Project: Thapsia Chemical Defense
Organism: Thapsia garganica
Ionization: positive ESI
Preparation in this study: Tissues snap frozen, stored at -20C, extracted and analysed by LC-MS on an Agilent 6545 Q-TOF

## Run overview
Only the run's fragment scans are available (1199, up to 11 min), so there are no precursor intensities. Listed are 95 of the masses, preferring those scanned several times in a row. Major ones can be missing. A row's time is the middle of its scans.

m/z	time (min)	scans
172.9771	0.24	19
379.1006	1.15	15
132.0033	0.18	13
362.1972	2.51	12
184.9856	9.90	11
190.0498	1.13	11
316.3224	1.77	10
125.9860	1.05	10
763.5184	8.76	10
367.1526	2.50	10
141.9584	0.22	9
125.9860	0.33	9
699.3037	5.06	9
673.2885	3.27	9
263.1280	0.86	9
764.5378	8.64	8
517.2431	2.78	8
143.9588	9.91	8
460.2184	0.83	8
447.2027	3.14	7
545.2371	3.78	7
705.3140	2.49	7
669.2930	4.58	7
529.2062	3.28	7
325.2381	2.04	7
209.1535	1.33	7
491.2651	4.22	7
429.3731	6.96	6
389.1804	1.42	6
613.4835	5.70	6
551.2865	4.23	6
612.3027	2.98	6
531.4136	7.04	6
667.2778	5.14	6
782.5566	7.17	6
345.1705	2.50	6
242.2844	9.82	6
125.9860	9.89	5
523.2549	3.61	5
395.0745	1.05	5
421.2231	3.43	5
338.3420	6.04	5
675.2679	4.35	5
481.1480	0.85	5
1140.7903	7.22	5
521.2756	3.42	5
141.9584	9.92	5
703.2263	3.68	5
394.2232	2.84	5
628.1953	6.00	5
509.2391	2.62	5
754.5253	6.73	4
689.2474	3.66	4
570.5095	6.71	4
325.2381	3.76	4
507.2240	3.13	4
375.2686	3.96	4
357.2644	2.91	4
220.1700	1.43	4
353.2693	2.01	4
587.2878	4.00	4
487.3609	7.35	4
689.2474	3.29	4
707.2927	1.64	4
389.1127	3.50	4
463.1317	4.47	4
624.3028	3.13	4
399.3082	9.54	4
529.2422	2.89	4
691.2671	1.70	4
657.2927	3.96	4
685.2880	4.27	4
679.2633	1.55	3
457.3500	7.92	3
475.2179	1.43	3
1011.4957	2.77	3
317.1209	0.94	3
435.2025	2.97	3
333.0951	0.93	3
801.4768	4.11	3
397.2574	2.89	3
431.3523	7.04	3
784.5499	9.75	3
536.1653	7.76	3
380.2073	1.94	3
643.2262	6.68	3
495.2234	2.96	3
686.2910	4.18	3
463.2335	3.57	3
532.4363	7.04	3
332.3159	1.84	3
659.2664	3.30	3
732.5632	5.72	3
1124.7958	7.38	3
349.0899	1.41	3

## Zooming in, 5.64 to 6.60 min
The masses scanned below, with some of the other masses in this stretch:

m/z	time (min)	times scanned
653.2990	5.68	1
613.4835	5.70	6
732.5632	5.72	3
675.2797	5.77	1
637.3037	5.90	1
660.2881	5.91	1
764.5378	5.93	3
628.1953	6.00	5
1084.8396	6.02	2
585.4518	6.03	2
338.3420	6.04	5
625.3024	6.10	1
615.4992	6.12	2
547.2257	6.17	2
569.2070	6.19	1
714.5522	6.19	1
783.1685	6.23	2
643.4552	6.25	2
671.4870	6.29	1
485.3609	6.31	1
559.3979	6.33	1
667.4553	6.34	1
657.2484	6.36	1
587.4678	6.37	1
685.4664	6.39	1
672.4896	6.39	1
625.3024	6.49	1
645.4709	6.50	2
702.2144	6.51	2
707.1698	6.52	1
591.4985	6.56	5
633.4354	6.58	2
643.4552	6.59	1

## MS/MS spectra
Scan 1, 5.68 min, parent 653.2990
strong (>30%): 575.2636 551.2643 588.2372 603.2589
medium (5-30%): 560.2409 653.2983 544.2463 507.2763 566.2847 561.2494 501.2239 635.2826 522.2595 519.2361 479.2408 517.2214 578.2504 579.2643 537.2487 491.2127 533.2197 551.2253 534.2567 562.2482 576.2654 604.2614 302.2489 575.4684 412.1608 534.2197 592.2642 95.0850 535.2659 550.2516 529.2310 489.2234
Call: Ion formula probably C37H41N4O7+. Confidence 0.51.
Assigned peaks: 95.0850 C7H11+; 302.2489 C20H32NO+; 489.2234 C30H33O6+ (C7H8N4O lost); 491.2127 C35H27N2O+; 529.2310 C31H33N2O6+ (C6H8N2O lost); 533.2197 C32H29N4O4+ (C5H12O3 lost); 534.2567 C30H36N3O6+ (C7H5NO lost); 537.2487 C32H33N4O4+ (C5H8O3 lost); 550.2516 C30H36N3O7+ (C7H5N lost); 551.2253 C32H31N4O5+ (C5H10O2 lost); 551.2643 C33H35N4O4+ (C4H6O3 lost); 561.2494 C34H33N4O4+ (C3H8O3 lost); 575.2636 C35H35N4O4+ (C2H6O3 lost); 578.2504 C36H36NO6+ (CH5N3O lost); 603.2589 C36H35N4O5+; 635.2826 C37H39N4O6+ (H2O lost); 653.2983 C37H41N4O7+ (precursor)

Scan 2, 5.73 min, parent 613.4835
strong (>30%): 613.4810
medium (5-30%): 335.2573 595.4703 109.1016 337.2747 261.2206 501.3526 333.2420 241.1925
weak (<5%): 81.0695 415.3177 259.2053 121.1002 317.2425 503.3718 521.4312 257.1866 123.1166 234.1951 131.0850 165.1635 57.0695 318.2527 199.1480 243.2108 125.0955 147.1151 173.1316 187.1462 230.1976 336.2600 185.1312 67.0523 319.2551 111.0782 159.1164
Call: Ion C39H65O5+, likely [M+H]+ of C39H64O5; structure open. Confidence 0.82.
Assigned peaks: 57.0695 C4H9+; 81.0695 C6H9+; 109.1016 C8H13+; 121.1002 C9H13+; 123.1166 C9H15+; 125.0955 C8H13O+; 131.0850 C10H11+; 159.1164 C12H15+; 165.1635 C12H21+; 173.1316 C13H17+; 185.1312 C14H17+; 199.1480 C15H19+; 243.2108 C18H27+; 259.2053 C18H27O+; 261.2206 C18H29O+; 318.2527 C21H34O2+•; 333.2420 C21H33O3+; 335.2573 C21H35O3+; 337.2747 C21H37O3+; 415.3177 C27H43O3+ (C12H22O2 lost); 501.3526 C31H49O5+ (C8H16 lost); 503.3718 C31H51O5+ (C8H14 lost); 521.4312 C36H57O2+ (C3H8O3 lost); 595.4703 C39H63O4+ (H2O lost); 613.4810 C39H65O5+ (precursor)

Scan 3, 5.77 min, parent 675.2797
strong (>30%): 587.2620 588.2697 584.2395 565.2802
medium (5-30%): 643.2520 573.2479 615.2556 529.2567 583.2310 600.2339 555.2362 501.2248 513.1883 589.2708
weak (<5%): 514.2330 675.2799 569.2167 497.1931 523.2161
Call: Precursor loses CH4O to 643.2520, C2H4O2 to 615.2556. Candidate ion formulas, none certain: C38H43O11+ 0.17. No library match.

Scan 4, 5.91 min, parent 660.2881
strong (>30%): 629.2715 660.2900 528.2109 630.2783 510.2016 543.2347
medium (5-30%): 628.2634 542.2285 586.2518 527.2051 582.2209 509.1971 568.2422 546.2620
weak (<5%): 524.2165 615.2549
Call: Precursor loses CH2O to 630.2783, CH4O to 628.2634. No confident formula. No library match.

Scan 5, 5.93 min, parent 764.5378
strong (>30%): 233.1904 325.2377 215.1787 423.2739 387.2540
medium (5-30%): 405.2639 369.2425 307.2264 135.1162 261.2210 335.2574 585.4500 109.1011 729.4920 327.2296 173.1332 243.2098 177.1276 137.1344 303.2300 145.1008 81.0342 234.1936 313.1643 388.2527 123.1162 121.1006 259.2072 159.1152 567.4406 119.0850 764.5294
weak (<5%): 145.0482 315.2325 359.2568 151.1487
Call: Fragments with one fitting formula: 173.1332 C13H17+, 145.1008 C11H13+, 135.1162 C10H15+, 123.1162 C9H15+, 121.1006 C9H13+, 119.0850 C9H11+, 109.1011 C8H13+, 81.0342 C5H5O+. No confident formula. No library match.

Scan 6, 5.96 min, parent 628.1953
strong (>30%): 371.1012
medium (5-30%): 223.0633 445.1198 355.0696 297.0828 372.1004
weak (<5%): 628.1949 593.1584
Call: Likely siloxane background ion. Confidence 0.95.

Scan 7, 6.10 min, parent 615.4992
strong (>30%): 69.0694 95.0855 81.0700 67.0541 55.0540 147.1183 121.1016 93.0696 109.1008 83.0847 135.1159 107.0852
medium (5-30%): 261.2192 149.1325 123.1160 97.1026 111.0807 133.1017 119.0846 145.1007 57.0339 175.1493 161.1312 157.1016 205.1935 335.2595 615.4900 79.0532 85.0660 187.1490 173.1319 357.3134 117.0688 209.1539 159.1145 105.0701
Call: Ion formula C39H67O5+; adduct and structure open. Confidence 0.99. Class: Glycerolipids.
Assigned peaks: 55.0540 C4H7+; 57.0339 C3H5O+; 67.0541 C5H7+; 69.0694 C5H9+; 79.0532 C6H7+; 81.0700 C6H9+; 83.0847 C6H11+; 93.0696 C7H9+; 95.0855 C7H11+; 105.0701 C8H9+; 107.0852 C8H11+; 109.1008 C8H13+; 111.0807 C7H11O+; 117.0688 C9H9+; 119.0846 C9H11+; 121.1016 C9H13+; 123.1160 C9H15+; 133.1017 C10H13+; 135.1159 C10H15+; 145.1007 C11H13+; 149.1325 C11H17+; 157.1016 C12H13+; 161.1312 C12H17+; 173.1319 C13H17+; 187.1490 C14H19+; 205.1935 C15H25+; 209.1539 C13H21O2+; 261.2192 C18H29O+; 335.2595 C21H35O3+; 357.3134 C25H41O+; 615.4900 C39H67O5+ (precursor)

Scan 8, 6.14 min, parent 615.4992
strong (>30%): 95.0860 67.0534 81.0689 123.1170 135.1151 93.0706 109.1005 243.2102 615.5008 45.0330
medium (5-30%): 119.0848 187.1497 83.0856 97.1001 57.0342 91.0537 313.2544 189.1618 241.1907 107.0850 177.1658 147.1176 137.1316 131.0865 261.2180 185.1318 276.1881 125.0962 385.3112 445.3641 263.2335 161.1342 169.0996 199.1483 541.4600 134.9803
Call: Ion formula probably C39H67O5+. Confidence 0.90.
Assigned peaks: 45.0330 C2H5O+; 57.0342 C3H5O+; 67.0534 C5H7+; 81.0689 C6H9+; 83.0856 C6H11+; 91.0537 C7H7+; 93.0706 C7H9+; 95.0860 C7H11+; 97.1001 C7H13+; 107.0850 C8H11+; 109.1005 C8H13+; 119.0848 C9H11+; 123.1170 C9H15+; 125.0962 C8H13O+; 137.1316 C10H17+; 147.1176 C11H15+; 169.0996 C13H13+; 185.1318 C14H17+; 199.1483 C15H19+; 243.2102 C18H27+; 276.1881 C21H24+•; 385.3112 C26H41O2+; 445.3641 C29H49O3+ (C10H18O2 lost); 541.4600 C36H61O3+ (C3H6O2 lost); 615.5008 C39H67O5+ (precursor)

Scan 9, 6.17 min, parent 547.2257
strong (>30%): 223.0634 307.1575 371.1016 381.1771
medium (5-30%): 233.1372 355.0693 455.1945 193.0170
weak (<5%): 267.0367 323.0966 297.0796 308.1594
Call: Candidate ion formulas, none certain: C31H35N2O5S+ 0.11; C27H35N2O10+ 0.08. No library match.

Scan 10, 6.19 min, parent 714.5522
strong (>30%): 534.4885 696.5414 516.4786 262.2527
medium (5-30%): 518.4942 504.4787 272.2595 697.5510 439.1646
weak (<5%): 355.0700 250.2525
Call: A weak lead: HexCer 34:2;O3, C40H75NO9, [M+H]+. Confidence 0.58.
Assigned peaks: 250.2525 C17H32N+; 262.2527 C18H32N+; 272.2595 C16H34NO2+; 504.4787 C33H62NO2+; 516.4786 C34H62NO2+ (C6H14O7 lost); 518.4942 C34H64NO2+ (C6H12O7 lost); 534.4885 C34H64NO3+ (C6H12O6 lost); 696.5414 C40H74NO8+ (H2O lost)

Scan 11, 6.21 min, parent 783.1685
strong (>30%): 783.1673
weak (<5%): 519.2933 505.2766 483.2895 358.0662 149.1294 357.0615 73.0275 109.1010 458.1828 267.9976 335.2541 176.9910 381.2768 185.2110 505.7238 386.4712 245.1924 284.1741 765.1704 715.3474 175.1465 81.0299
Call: Fragments with one fitting formula: 109.1010 C8H13+, 73.0275 C3H5O2+. No confident formula. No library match.

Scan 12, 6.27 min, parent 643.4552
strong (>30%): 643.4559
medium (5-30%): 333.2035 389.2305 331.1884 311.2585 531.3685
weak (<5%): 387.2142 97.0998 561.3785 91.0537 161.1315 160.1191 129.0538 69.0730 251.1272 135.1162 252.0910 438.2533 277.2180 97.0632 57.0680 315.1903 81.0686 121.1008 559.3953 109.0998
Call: Fragments with one fitting formula: 161.1315 C12H17+, 135.1162 C10H15+, 97.0998 C7H13+, 91.0537 C7H7+. No confident formula. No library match.

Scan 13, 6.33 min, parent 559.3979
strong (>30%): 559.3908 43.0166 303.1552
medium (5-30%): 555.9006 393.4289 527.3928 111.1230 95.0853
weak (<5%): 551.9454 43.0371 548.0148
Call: Fragments with one fitting formula: 95.0853 C7H11+, 43.0166 C2H3O+. No confident formula. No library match.

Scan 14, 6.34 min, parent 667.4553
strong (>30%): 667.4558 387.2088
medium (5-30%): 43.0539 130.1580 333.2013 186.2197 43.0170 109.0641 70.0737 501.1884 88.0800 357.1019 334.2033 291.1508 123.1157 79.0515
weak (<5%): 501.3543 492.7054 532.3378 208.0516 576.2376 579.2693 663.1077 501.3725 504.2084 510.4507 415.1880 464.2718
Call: Fragments with one fitting formula: 130.1580 C8H20N+, 43.0539 C3H7+, 43.0170 C2H3O+. No confident formula. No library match.

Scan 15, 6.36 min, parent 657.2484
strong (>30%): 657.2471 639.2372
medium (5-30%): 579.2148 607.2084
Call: Precursor loses H2O to 639.2372. Candidate ion formulas, none certain: C41H37O8+ 0.85. The first would be C41H36O8 as [M+H]+. Under C41H37O8+: assigned ions: 639.2372 C41H35O7+, 607.2084 C40H31O6+, 579.2148 C39H31O5+. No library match.

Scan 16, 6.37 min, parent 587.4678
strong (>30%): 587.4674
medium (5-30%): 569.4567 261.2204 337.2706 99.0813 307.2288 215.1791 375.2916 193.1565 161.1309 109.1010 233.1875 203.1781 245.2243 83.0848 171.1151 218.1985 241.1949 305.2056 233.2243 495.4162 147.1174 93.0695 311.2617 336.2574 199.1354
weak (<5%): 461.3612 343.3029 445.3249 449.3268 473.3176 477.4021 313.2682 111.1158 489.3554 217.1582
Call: Ion formula probably C37H63O5+. Confidence 0.82.
Assigned peaks: 83.0848 C6H11+; 93.0695 C7H9+; 99.0813 C6H11O+; 109.1010 C8H13+; 111.1158 C8H15+; 147.1174 C11H15+; 161.1309 C12H17+; 203.1781 C15H23+; 215.1791 C16H23+; 217.1582 C15H21O+; 233.2243 C17H29+; 241.1949 C18H25+; 245.2243 C18H29+; 261.2204 C18H29O+; 337.2706 C21H37O3+; 449.3268 C27H45O5+ (C10H18 lost); 461.3612 C29H49O4+ (C8H14O lost); 489.3554 C30H49O5+ (C7H14 lost); 495.4162 C34H55O2+ (C3H8O3 lost); 569.4567 C37H61O4+ (H2O lost); 587.4674 C37H63O5+ (precursor)

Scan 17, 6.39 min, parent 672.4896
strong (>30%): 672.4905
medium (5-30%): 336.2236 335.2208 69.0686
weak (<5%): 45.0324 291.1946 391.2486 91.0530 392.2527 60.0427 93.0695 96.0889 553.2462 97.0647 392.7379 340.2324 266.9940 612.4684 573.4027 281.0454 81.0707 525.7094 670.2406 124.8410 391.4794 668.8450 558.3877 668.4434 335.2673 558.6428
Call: Precursor loses C2H4O2 to 612.4684. Fragments with one fitting formula: 93.0695 C7H9+, 81.0707 C6H9+, 69.0686 C5H9+, 45.0324 C2H5O+. No confident formula. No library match.

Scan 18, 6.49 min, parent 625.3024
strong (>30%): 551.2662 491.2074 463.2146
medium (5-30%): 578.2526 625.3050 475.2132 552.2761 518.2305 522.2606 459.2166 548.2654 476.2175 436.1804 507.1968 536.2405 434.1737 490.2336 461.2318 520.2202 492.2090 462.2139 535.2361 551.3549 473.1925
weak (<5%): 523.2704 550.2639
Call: Ion C36H41N4O6+, likely [M+H]+ of C36H40N4O6; structure open. Confidence 0.87. Class: Tetrapyrroles and derivatives. A better scan would help confirm this.
Assigned peaks: 434.1737 C29H24NO3+ (C7H17N3O3 lost); 473.1925 C29H29O6+ (C7H12N4 lost); 520.2202 C32H30N3O4+ (C4H11NO2 lost); 523.2704 C32H35N4O3+ (C4H6O3 lost); 535.2361 C32H31N4O4+ (C4H10O2 lost); 536.2405 C34H34NO5+ (C2H7N3O lost); 551.2662 C33H35N4O4+ (C3H6O2 lost); 552.2761 C35H38NO5+ (CH3N3O lost); 625.3050 C36H41N4O6+ (precursor)
Candidates for C36H40N4O6 [M+H]+, with the chance of each: CCC1c2cc3[nH]c4c(c3C)C(=O)C(C(=O)OC)c4c3nc(cc4[nH]c(cc(n2)C1C)c(C(C)=O)c4C)C(C)C3CCC(=O)OC 0.22; COC(=O)CCc1c2[nH]c(c1C)C=c1[nH]c(c(C)c1C(C)=O)=Cc1[nH]c(c(C)c1C(C)=O)C=c1[nH]c(c(CCC(=O)OC)c1C)=C2 0.11; COC(=O)CCC1=C(C)c2cc3[nH]c(cc3C)cc3[nH]c(cc4nc(cc1n2)C(CCC(=O)OC)=C4C)c(CCC(=O)OC)c3C 0.09; none of these 0.58

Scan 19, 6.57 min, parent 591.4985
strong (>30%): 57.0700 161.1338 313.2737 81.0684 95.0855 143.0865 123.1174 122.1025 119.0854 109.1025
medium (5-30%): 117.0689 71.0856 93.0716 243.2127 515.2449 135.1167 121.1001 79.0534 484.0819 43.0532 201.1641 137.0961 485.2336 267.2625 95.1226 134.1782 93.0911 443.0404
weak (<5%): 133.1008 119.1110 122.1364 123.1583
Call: Ion formula probably C37H67O5+. Confidence 0.60.
Assigned peaks: 43.0532 C3H7+; 57.0700 C4H9+; 71.0856 C5H11+; 79.0534 C6H7+; 95.0855 C7H11+; 117.0689 C9H9+; 119.0854 C9H11+; 121.1001 C9H13+; 123.1174 C9H15+; 133.1008 C10H13+; 135.1167 C10H15+; 137.0961 C9H13O+; 201.1641 C15H21+; 313.2737 C19H37O3+

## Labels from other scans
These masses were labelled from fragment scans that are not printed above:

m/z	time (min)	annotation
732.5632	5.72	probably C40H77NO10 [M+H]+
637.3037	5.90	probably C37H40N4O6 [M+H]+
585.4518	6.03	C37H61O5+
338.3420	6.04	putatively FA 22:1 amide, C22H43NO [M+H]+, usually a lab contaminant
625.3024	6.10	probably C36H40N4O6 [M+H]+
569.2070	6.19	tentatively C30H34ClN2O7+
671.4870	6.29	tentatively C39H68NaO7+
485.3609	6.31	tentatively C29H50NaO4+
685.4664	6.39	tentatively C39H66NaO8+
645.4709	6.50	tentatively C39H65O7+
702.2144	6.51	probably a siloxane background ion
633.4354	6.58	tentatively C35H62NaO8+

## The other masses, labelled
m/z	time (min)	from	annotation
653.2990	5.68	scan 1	tentatively C37H41N4O7+
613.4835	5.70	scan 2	probably C39H64O5 [M+H]+
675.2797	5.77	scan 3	unknown
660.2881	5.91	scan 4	unknown
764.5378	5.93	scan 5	unknown
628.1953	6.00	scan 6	probably a siloxane background ion
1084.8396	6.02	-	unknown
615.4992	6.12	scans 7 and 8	C39H67O5+
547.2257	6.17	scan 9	unknown
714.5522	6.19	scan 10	tentatively HexCer 34:2;O3, C40H75NO9 [M+H]+
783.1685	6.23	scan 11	unknown
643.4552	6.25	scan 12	unknown
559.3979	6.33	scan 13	unknown
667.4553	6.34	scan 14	unknown
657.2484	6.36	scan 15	unknown
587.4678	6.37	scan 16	tentatively C37H63O5+
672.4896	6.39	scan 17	unknown
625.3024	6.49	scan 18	probably C36H40N4O6 [M+H]+
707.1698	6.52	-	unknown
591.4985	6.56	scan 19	tentatively C37H67O5+
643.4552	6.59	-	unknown